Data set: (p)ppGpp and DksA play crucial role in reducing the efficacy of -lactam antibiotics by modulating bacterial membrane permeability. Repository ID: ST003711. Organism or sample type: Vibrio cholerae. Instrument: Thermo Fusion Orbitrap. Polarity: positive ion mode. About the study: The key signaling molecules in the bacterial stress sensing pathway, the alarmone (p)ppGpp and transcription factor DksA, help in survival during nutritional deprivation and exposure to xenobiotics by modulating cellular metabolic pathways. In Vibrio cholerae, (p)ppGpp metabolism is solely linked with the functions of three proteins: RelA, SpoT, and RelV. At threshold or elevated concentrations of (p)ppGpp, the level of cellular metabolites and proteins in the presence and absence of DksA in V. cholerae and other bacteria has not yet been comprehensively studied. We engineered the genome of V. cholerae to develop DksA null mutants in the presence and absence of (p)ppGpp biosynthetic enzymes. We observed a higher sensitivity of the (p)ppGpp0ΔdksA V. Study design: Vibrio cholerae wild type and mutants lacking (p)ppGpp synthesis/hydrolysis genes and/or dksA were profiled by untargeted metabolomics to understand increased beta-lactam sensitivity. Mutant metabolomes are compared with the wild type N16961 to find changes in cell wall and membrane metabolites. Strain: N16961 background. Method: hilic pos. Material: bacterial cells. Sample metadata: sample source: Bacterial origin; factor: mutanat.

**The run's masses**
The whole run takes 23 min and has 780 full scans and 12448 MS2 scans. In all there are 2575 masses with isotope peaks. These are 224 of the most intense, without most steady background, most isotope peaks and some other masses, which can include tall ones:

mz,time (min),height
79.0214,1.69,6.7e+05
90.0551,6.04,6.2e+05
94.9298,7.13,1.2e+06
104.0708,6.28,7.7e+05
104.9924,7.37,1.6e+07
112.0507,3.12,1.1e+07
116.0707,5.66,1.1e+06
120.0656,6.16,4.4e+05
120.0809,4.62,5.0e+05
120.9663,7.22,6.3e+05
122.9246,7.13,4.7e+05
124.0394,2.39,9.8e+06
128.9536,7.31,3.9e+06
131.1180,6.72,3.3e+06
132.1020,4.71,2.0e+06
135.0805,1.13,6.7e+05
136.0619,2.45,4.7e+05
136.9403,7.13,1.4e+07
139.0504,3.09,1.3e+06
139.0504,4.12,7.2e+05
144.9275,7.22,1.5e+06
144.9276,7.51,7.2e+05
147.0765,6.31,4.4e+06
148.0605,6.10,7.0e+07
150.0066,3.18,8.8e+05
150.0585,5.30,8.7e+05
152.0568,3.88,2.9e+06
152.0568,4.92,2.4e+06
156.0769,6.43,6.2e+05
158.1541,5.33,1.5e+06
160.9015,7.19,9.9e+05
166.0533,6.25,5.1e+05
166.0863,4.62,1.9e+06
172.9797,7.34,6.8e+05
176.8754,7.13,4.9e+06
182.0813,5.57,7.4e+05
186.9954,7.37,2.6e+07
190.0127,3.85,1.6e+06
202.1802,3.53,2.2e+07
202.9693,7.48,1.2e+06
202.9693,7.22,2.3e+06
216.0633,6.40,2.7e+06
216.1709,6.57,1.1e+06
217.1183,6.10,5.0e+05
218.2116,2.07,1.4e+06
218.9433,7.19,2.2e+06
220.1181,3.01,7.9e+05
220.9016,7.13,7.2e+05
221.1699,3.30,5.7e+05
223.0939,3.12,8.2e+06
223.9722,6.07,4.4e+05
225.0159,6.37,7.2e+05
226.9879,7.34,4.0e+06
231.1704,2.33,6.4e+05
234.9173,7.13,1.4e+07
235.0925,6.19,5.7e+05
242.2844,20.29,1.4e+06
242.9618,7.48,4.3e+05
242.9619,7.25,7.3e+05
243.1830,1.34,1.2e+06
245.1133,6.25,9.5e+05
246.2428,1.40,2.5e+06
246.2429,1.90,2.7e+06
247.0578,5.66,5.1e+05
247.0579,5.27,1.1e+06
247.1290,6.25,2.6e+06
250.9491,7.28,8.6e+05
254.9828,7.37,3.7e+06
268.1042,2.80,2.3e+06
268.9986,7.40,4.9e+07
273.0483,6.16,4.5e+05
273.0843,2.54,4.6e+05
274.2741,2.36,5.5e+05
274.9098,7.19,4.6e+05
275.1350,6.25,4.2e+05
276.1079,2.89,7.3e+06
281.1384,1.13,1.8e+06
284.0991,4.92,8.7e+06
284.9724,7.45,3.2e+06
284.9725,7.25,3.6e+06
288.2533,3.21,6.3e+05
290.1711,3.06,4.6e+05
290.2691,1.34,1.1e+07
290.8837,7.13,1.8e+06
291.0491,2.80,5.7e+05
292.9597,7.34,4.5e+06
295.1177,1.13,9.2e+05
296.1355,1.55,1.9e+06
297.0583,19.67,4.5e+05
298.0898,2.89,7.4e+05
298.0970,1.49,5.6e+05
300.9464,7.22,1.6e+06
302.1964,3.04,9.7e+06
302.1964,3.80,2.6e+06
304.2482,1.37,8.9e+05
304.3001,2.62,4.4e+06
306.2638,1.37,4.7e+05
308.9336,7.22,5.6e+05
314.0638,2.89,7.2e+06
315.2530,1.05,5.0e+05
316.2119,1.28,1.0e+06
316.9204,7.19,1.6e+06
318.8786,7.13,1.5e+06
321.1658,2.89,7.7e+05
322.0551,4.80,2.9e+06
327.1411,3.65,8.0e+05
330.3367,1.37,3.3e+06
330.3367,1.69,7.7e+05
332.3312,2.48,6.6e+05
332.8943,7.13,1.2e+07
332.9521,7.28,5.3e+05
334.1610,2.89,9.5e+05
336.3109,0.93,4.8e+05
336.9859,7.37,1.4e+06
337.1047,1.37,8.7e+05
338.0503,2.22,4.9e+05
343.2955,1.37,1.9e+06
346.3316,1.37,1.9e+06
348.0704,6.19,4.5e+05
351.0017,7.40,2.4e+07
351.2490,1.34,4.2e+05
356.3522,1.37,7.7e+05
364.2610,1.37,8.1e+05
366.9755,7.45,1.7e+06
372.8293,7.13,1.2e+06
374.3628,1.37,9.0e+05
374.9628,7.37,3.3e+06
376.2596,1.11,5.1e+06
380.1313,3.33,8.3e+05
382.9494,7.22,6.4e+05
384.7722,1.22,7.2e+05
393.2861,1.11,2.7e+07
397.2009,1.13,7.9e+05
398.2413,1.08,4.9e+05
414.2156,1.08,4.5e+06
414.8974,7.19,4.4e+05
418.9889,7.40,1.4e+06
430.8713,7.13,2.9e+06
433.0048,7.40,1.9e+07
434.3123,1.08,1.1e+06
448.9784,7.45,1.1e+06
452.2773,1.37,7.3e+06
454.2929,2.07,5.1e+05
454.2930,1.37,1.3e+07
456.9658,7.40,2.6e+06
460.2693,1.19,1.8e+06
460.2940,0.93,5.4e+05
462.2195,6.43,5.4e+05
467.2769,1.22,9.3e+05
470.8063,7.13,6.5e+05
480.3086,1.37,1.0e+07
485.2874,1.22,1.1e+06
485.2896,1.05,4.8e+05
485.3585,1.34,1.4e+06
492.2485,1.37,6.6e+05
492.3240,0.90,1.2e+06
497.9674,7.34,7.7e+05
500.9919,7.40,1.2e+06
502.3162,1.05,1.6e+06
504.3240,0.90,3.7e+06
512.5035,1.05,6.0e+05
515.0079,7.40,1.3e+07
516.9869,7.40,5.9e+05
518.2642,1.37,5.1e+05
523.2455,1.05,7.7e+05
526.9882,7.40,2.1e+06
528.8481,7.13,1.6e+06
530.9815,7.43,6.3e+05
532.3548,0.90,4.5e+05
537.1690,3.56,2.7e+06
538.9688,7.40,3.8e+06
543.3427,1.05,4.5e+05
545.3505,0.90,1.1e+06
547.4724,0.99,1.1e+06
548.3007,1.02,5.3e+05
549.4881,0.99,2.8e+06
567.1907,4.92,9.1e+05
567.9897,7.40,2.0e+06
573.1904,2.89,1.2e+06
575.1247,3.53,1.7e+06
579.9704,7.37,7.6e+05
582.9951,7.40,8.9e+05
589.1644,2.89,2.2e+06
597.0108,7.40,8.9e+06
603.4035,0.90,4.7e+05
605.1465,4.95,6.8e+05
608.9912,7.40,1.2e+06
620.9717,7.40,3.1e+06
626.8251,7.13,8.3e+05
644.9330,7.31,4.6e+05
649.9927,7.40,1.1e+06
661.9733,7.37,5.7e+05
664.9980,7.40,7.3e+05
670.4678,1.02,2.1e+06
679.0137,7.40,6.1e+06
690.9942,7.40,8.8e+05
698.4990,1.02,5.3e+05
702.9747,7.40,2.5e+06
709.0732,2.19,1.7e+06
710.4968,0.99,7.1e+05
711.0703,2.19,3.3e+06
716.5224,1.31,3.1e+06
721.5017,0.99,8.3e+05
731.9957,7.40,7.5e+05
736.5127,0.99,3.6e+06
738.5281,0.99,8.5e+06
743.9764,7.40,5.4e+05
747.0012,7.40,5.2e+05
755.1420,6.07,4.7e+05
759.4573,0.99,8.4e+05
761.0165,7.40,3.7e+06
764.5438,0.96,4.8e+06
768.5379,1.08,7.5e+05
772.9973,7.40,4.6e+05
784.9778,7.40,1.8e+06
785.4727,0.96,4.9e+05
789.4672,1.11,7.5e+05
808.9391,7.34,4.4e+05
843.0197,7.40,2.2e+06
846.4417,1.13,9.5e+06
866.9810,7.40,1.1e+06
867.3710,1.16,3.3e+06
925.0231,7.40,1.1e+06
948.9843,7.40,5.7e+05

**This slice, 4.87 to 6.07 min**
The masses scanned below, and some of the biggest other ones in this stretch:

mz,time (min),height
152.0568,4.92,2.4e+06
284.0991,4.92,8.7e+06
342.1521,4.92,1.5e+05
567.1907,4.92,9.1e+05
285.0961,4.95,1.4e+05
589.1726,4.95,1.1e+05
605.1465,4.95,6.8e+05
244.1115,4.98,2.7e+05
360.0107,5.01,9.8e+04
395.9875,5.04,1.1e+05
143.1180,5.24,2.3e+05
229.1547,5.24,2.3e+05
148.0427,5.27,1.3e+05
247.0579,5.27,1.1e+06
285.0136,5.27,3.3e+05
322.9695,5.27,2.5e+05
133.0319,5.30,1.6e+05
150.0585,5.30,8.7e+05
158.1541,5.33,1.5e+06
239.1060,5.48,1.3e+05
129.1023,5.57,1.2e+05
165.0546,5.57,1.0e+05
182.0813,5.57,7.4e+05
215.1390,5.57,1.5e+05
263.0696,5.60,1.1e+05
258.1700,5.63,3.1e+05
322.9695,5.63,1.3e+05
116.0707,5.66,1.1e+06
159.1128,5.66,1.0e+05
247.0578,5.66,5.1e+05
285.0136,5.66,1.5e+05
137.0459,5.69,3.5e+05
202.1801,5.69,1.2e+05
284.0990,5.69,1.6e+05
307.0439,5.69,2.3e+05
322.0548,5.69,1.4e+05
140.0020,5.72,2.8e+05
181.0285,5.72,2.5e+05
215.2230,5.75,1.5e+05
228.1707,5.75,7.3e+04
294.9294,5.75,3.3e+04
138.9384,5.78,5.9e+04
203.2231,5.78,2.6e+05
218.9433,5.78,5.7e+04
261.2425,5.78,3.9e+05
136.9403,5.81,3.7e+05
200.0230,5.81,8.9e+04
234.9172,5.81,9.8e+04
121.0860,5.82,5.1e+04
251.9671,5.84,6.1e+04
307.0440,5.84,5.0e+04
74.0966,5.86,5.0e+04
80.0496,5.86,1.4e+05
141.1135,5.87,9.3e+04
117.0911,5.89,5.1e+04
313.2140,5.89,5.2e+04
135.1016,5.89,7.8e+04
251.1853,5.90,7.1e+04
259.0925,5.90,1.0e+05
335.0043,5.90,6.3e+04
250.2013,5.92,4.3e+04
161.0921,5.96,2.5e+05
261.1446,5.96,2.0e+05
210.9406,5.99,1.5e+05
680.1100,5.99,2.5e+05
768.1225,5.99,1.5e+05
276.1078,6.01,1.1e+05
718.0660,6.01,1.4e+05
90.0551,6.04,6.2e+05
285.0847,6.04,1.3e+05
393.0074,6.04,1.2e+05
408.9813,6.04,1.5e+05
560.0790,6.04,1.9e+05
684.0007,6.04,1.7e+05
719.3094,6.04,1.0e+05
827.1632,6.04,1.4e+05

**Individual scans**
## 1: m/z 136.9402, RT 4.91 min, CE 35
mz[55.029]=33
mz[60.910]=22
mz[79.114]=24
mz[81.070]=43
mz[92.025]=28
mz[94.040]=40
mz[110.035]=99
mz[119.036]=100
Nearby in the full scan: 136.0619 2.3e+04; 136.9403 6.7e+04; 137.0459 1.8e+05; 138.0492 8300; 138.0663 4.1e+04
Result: Not annotated. The spectrum may be mixed.

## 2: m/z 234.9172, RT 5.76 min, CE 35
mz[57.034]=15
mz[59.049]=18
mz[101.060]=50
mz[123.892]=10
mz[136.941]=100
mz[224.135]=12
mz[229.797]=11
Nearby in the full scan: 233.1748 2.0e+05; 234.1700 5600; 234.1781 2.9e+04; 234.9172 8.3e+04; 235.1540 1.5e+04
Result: Mass differences fit H3PO4 to 136.941.

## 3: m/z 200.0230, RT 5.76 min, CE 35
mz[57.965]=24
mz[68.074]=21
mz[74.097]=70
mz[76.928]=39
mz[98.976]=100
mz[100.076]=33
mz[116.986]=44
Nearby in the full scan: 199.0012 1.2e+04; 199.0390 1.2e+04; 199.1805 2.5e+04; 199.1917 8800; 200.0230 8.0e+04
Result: Reads as inorganic or metal-containing ion. (p = 0.80)

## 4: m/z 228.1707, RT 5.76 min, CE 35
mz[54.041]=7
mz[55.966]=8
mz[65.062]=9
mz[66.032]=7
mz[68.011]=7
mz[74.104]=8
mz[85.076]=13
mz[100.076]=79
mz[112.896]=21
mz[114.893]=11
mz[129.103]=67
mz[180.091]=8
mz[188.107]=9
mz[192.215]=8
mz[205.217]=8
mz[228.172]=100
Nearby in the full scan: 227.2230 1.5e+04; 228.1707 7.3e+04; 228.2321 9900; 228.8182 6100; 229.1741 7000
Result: Formula candidates: C11H22N3O2+ 0.21.

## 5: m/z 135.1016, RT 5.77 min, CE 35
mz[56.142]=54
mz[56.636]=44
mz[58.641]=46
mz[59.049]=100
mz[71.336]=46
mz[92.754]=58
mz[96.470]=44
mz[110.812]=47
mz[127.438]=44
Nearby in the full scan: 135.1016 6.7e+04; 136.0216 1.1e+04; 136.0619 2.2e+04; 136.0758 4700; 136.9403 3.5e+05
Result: Composition C6H15O3+; not identified further. A better scan would help confirm this. Some main peaks are unassigned, so the spectrum may be mixed.

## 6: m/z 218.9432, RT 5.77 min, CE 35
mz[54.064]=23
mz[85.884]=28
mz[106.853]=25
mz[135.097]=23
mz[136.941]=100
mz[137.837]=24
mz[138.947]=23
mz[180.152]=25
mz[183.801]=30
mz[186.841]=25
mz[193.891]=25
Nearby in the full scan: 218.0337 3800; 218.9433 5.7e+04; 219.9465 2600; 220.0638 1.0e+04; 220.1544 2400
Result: Reads as inorganic or metal-containing ion. (p = 0.65)

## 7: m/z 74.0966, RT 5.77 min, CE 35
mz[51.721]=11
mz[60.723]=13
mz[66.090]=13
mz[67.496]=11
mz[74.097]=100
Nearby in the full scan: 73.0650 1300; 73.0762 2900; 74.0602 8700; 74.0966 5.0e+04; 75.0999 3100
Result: Ion formula probably C4H12N+. A better scan would help confirm this.

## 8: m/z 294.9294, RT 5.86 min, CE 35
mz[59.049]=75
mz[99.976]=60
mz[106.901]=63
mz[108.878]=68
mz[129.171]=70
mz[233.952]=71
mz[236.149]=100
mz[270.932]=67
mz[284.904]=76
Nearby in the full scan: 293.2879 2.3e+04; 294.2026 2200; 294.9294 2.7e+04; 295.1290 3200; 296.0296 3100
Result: Reads as inorganic or metal-containing ion. (p = 0.65)

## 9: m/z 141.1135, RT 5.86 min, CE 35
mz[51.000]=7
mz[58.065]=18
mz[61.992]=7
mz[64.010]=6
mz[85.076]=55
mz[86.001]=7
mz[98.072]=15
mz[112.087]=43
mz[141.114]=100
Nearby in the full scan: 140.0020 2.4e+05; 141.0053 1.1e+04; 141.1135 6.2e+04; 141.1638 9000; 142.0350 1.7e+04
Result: [M+H]+ of C6H12N4, probably Methenamine, C1N2CN3CN1CN(C2)C3. (p = 0.87). Class: Diazinanes.
Peaks:
- 58.065 C3H8N+
- 85.076 C4H9N2+
- 98.072 C4H8N3+
- 112.087 C5H10N3+
- 141.114 C6H13N4+ (precursor)
Structure candidates for C6H12N4 [M+H]+, most likely first:
- Methenamine, C1N2CN3CN1CN(C2)C3 87%
- not listed 13%

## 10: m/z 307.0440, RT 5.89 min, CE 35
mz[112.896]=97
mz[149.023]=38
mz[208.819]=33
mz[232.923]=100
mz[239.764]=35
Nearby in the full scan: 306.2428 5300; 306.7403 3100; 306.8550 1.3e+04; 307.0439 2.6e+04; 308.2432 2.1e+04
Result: Reads as inorganic or metal-containing ion. (p = 0.65)

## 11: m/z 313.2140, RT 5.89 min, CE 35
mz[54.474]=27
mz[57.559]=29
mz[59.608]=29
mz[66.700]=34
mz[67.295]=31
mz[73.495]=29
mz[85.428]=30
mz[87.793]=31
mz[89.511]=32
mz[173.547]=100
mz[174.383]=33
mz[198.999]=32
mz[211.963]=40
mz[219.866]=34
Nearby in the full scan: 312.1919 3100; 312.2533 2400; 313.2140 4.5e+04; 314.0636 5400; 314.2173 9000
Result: Composition C16H34KO3+; not identified further. Another ion of the same compound would help confirm this. Some main peaks are unassigned, so the spectrum may be mixed.

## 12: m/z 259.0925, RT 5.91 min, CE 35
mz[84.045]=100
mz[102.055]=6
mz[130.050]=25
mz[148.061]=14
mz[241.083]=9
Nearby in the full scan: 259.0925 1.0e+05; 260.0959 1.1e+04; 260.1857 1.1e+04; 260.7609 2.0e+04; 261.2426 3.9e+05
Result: [M+H-H2O]+ of C10H16N2O7; a weak lead is Glu-glu, NC(CCC(=O)O)C(=O)NC(CCC(=O)O)C(=O)O or something close to it. (p = 0.54). Class: Carboxylic acids and derivatives.
Peaks:
- 84.045 C4H6NO+
- 102.055 C4H8NO2+
- 130.050 C5H8NO3+
- 148.061 C5H10NO4+
- 241.083 C10H13N2O5+

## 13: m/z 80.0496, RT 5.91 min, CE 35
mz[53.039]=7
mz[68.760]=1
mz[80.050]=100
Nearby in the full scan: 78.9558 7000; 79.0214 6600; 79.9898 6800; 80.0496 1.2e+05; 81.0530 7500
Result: Composition C5H6N+; not identified further. A better scan would help confirm this. (p = 0.97).
Peaks:
- 53.039 C4H5+
- 80.050 C5H6N+ (precursor)

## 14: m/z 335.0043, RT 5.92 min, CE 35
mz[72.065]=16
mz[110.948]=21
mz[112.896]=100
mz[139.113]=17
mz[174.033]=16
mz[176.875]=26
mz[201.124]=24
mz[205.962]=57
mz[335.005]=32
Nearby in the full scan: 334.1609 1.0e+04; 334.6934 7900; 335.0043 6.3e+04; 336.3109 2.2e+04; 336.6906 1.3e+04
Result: Reads as inorganic or metal-containing ion. (p = 0.65)

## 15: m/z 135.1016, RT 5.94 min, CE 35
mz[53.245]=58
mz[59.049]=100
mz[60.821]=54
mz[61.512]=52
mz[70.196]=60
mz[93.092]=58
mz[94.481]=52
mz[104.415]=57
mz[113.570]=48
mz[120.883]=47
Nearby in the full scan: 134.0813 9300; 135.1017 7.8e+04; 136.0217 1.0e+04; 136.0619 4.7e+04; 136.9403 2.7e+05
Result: Likely formula C6H14O3 ([M+H]+, ion C6H15O3+). Some main peaks are unassigned, so the spectrum may be mixed.

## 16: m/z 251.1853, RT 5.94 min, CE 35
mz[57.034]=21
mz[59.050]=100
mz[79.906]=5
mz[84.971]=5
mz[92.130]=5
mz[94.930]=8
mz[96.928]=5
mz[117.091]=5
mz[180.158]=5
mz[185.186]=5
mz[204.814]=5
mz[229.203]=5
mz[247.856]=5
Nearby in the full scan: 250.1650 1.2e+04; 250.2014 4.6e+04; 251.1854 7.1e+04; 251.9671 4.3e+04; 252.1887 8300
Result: [M+H]+ of C12H26O5; best candidate, uncertain: Tetrapropylene glycol, CC(O)COC(C)COC(C)COC(C)CO. A better scan would help confirm this. (p = 0.59).
Peaks:
- 57.034 C3H5O+
- 59.050 C3H7O+
- 117.091 C6H13O2+
Structure candidates for C12H26O5 [M+H]+, most likely first:
- Tetrapropylene glycol, CC(O)COC(C)COC(C)COC(C)CO 59%
- CC(O)COC(C)COCC(C)OCC(C)O 6%
- not listed 35%

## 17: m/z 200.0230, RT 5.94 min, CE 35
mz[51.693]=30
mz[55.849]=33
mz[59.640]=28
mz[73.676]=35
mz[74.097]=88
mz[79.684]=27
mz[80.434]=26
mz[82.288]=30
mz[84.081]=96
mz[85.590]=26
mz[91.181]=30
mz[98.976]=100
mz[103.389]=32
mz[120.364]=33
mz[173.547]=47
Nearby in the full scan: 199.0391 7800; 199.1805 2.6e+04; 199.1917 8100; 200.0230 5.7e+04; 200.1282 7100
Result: Reads as inorganic or metal-containing ion. A better scan would help confirm this. (p = 0.78)

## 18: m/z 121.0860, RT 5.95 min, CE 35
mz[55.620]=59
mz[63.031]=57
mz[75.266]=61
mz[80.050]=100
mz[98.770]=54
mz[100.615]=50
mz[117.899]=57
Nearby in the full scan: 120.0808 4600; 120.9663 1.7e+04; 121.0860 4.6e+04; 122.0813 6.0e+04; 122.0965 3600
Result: Ion formula probably C5H13O3+. Some main peaks are unassigned, so the spectrum may be mixed.

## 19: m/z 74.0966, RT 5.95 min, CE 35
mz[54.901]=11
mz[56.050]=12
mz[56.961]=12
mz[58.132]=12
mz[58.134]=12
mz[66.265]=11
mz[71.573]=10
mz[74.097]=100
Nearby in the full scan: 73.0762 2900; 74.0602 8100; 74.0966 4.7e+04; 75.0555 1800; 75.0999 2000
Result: Ion formula probably C4H12N+.

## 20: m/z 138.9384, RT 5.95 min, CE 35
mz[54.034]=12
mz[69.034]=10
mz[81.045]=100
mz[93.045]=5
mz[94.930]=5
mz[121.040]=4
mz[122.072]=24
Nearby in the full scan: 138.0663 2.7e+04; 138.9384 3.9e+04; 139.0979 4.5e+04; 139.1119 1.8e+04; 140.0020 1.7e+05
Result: Unassigned. The spectrum may be mixed.

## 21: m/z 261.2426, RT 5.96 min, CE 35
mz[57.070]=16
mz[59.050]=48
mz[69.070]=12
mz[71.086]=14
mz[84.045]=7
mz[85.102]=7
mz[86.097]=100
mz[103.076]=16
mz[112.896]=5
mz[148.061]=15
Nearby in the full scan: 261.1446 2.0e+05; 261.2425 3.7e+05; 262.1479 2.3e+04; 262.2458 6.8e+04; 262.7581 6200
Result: Unknown.

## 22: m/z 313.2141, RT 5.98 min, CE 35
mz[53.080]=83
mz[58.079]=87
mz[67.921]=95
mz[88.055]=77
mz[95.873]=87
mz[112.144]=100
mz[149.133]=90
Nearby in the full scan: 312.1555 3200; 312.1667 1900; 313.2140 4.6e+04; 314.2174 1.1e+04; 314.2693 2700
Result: Composition C16H34KO3+; not identified further. Another ion of the same compound would help confirm this. Some main peaks are unassigned, so the spectrum may be mixed.

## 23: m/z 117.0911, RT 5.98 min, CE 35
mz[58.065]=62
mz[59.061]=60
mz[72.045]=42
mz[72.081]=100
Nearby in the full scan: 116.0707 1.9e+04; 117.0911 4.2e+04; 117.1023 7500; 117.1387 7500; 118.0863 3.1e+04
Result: Ion formula probably C6H13O2+. Possibly formed in the source. Some main peaks are unassigned, so the spectrum may be mixed.

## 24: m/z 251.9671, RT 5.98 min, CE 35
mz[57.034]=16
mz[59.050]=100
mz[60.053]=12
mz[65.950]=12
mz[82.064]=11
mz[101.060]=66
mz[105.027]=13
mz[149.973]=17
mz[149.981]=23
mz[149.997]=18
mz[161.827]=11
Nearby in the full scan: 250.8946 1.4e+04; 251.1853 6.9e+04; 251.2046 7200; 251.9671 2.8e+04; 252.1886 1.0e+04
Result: No confident match or formula.

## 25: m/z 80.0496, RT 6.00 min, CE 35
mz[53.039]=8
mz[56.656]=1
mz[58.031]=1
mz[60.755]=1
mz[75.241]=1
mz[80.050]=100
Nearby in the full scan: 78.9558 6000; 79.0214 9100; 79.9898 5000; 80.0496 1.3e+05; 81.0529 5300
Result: Composition C5H6N+; not identified further. A better scan would help confirm this. (p = 0.98).
Peaks:
- 53.039 C4H5+
- 80.050 C5H6N+ (precursor)

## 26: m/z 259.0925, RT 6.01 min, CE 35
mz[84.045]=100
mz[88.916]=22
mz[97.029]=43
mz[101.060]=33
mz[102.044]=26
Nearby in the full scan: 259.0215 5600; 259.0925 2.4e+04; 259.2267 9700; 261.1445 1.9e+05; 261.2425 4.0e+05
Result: Ion formula probably C10H15N2O6+. (p = 0.89). Class: Carboxylic acids and derivatives.
Peaks:
- 84.045 C4H6NO+
- 97.029 C5H5O2+
- 101.060 C5H9O2+
Structure candidates, most likely first:
- PyroGlu-Glu, O=C(O)CCC(NC(=O)C1CCC(=O)N1)C(=O)O as [M+H]+ 14%
- .gamma.-Glutamyl-L-glutamic Acid, NC(CCC(=O)NC(CCC(=O)O)C(=O)O)C(=O)O as [M+H-H2O]+ 4%
- not listed 82%

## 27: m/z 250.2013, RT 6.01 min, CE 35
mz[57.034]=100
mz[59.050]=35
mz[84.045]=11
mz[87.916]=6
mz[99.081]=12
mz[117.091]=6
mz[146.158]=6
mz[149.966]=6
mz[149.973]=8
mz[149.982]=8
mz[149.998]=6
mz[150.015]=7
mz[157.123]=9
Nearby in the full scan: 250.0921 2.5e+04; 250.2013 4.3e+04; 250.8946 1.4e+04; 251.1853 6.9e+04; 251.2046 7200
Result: Ion formula probably C12H28NO4+. (p = 0.67) The spectrum may be mixed.
Peaks:
- 57.034 C3H5O+
- 59.050 C3H7O+
- 99.081 C6H11O+
- 117.091 C6H13O2+
- 157.123 C9H17O2+
Structure candidates for C12H24O4 [M+NH4]+, most likely first:
- C=CCOCC(C)OCC(C)OCC(C)O 30%
- 2-[2-(2-prop-2-enoxypropoxy)propoxy]propan-1-ol, C=CCOC(C)COC(C)COC(C)CO 5%
- not listed 65%

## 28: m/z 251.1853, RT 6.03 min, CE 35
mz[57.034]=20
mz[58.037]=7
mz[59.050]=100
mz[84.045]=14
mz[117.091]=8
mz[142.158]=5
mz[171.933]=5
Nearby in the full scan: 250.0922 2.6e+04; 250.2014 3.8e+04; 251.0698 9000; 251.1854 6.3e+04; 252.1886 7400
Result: [M+H]+ of C12H26O5; a weak lead is Tetrapropylene glycol, CC(O)COC(C)COC(C)COC(C)CO or something close to it. (p = 0.51). Class: Organooxygen compounds.
Peaks:
- 57.034 C3H5O+
- 59.050 C3H7O+
- 117.091 C6H13O2+
Structure candidates for C12H26O5 [M+H]+, most likely first:
- Tetrapropylene glycol, CC(O)COC(C)COC(C)COC(C)CO 38%
- CC(O)COCC(C)OC(C)COCC(C)O 7%
- 1-[2-[2-(2-hydroxypropoxy)propoxy]propoxy]propan-2-ol, CC(O)COCC(C)OCC(C)OCC(C)O 6%
- 3-[3-[3-(3-hydroxypropoxy)propoxy]propoxy]propan-1-ol, OCCCOCCCOCCCOCCCO 4%
- not listed 45%

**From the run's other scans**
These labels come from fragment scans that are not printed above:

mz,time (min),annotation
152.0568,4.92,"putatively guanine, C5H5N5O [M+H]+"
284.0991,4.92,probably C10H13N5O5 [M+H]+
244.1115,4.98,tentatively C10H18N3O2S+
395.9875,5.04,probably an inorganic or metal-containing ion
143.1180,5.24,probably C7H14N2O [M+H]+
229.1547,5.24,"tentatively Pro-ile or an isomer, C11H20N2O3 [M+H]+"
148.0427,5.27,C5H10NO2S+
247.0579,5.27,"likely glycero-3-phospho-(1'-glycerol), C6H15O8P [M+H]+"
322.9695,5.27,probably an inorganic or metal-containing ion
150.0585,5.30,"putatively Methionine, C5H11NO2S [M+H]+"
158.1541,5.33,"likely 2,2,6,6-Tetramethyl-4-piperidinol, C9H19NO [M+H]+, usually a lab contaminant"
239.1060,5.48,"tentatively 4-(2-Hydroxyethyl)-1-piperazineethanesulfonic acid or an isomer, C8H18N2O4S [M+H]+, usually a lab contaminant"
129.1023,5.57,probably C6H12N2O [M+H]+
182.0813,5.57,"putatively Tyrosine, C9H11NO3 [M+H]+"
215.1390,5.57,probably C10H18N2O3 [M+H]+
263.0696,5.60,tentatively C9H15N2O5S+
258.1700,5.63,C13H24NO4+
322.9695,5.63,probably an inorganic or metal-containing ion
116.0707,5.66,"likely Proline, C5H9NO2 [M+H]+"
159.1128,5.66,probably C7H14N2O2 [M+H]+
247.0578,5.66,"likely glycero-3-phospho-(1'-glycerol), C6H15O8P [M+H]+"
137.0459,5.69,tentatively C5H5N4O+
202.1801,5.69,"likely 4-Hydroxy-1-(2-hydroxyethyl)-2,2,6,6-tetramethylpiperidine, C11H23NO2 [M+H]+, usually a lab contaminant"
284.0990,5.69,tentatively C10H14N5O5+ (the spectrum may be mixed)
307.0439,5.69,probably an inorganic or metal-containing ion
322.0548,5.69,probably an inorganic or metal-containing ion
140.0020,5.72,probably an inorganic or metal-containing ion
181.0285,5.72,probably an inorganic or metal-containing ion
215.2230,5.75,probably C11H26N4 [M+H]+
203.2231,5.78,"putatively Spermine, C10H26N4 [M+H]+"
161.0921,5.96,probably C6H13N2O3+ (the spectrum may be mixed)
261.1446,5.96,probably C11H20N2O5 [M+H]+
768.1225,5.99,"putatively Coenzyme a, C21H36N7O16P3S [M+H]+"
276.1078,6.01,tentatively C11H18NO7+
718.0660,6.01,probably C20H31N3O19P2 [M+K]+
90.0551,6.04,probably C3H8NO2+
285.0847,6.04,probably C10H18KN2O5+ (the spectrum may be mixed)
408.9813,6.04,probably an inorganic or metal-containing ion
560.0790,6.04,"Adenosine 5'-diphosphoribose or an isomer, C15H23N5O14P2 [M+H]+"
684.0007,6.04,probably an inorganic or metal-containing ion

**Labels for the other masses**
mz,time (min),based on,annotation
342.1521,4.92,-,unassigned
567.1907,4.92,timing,probably [2M+H]+ of the molecule that gives 284.0991 (C10H13N5O5)
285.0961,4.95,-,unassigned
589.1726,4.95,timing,probably [2M+Na]+ of the molecule that gives 284.0991 (C10H13N5O5)
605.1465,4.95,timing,probably [2M+K]+ of the molecule that gives 284.0991 (C10H13N5O5)
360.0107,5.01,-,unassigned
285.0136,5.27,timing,probably [M+K]+ of the molecule that gives 247.0579 (likely glycero-3-phospho-(1'-glycerol))
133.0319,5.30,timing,probably [M+H-NH3]+ of the molecule that gives 150.0585 (putatively Methionine)
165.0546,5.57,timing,probably [M+H-NH3]+ of the molecule that gives 182.0813 (putatively Tyrosine)
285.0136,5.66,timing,probably [M+K]+ of the molecule that gives 247.0578 (likely glycero-3-phospho-(1'-glycerol))
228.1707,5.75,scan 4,unassigned
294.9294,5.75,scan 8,probably an inorganic or metal-containing ion
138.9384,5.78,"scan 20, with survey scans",probably an isotope peak of 136.9403
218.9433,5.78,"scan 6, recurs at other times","probably an inorganic or metal-containing ion (perhaps background, or a peak's tail)"
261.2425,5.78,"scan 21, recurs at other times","unassigned (perhaps background, or a peak's tail)"
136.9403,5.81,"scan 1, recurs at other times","unassigned (perhaps background, or a peak's tail)"
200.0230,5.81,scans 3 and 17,probably an inorganic or metal-containing ion
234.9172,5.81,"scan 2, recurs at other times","unassigned (perhaps background, or a peak's tail)"
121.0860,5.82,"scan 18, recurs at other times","tentatively C5H13O3+ (the spectrum may be mixed) (perhaps background, or a peak's tail)"
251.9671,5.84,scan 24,unassigned
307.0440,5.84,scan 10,probably an inorganic or metal-containing ion
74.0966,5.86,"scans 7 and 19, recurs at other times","tentatively C4H12N+ (perhaps background, or a peak's tail)"
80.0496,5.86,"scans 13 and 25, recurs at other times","probably C5H6N+ (perhaps background, or a peak's tail)"
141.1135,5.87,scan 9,"likely Methenamine, C6H12N4 [M+H]+, usually a lab contaminant"
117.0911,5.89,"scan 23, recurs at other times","tentatively C6H13O2+ (the spectrum may be mixed) (perhaps background, or a peak's tail)"
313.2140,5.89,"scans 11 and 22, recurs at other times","probably C16H34KO3+ (the spectrum may be mixed) (perhaps background, or a peak's tail)"
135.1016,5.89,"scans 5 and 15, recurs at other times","probably C6H14O3 [M+H]+ (the spectrum may be mixed) (perhaps background, or a peak's tail)"
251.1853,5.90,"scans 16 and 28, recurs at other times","tentatively Tetrapropylene glycol, C12H26O5 [M+H]+, usually a lab contaminant (perhaps background, or a peak's tail)"
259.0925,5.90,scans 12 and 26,"tentatively Glu-glu or an isomer, C10H16N2O7 [M+H-H2O]+"
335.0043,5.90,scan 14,probably an inorganic or metal-containing ion
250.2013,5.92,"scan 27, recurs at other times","tentatively C12H28NO4+ (the spectrum may be mixed) (perhaps background, or a peak's tail)"
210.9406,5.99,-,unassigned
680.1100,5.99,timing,probably [M+H]+ of the molecule that gives 718.0660 (C20H31N3O19P2)
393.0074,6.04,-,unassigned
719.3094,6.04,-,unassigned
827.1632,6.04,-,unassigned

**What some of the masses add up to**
- At 4.92 min, 4 masses probably come from one molecule, C10H13N5O5: 284.0991 [M+H]+, 567.1907 [2M+H]+, 589.1726 [2M+Na]+ and 605.1465 [2M+K]+.
- At 5.27 min, 2 masses probably come from one molecule, likely glycero-3-phospho-(1'-glycerol) (C6H15O8P): 247.0579 [M+H]+ and 285.0136 [M+K]+.
- At 5.30 min, 2 masses probably come from one molecule, putatively Methionine (C5H11NO2S): 150.0585 [M+H]+ and 133.0319 [M+H-NH3]+.
- At 5.57 min, 2 masses probably come from one molecule, putatively Tyrosine (C9H11NO3): 182.0813 [M+H]+ and 165.0546 [M+H-NH3]+.
- At 5.66 min, 2 masses probably come from one molecule, likely glycero-3-phospho-(1'-glycerol) (C6H15O8P): 247.0578 [M+H]+ and 285.0136 [M+K]+.
- At 6.01 min, 2 masses probably come from one molecule, C20H31N3O19P2: 718.0660 [M+K]+ and 680.1100 [M+H]+.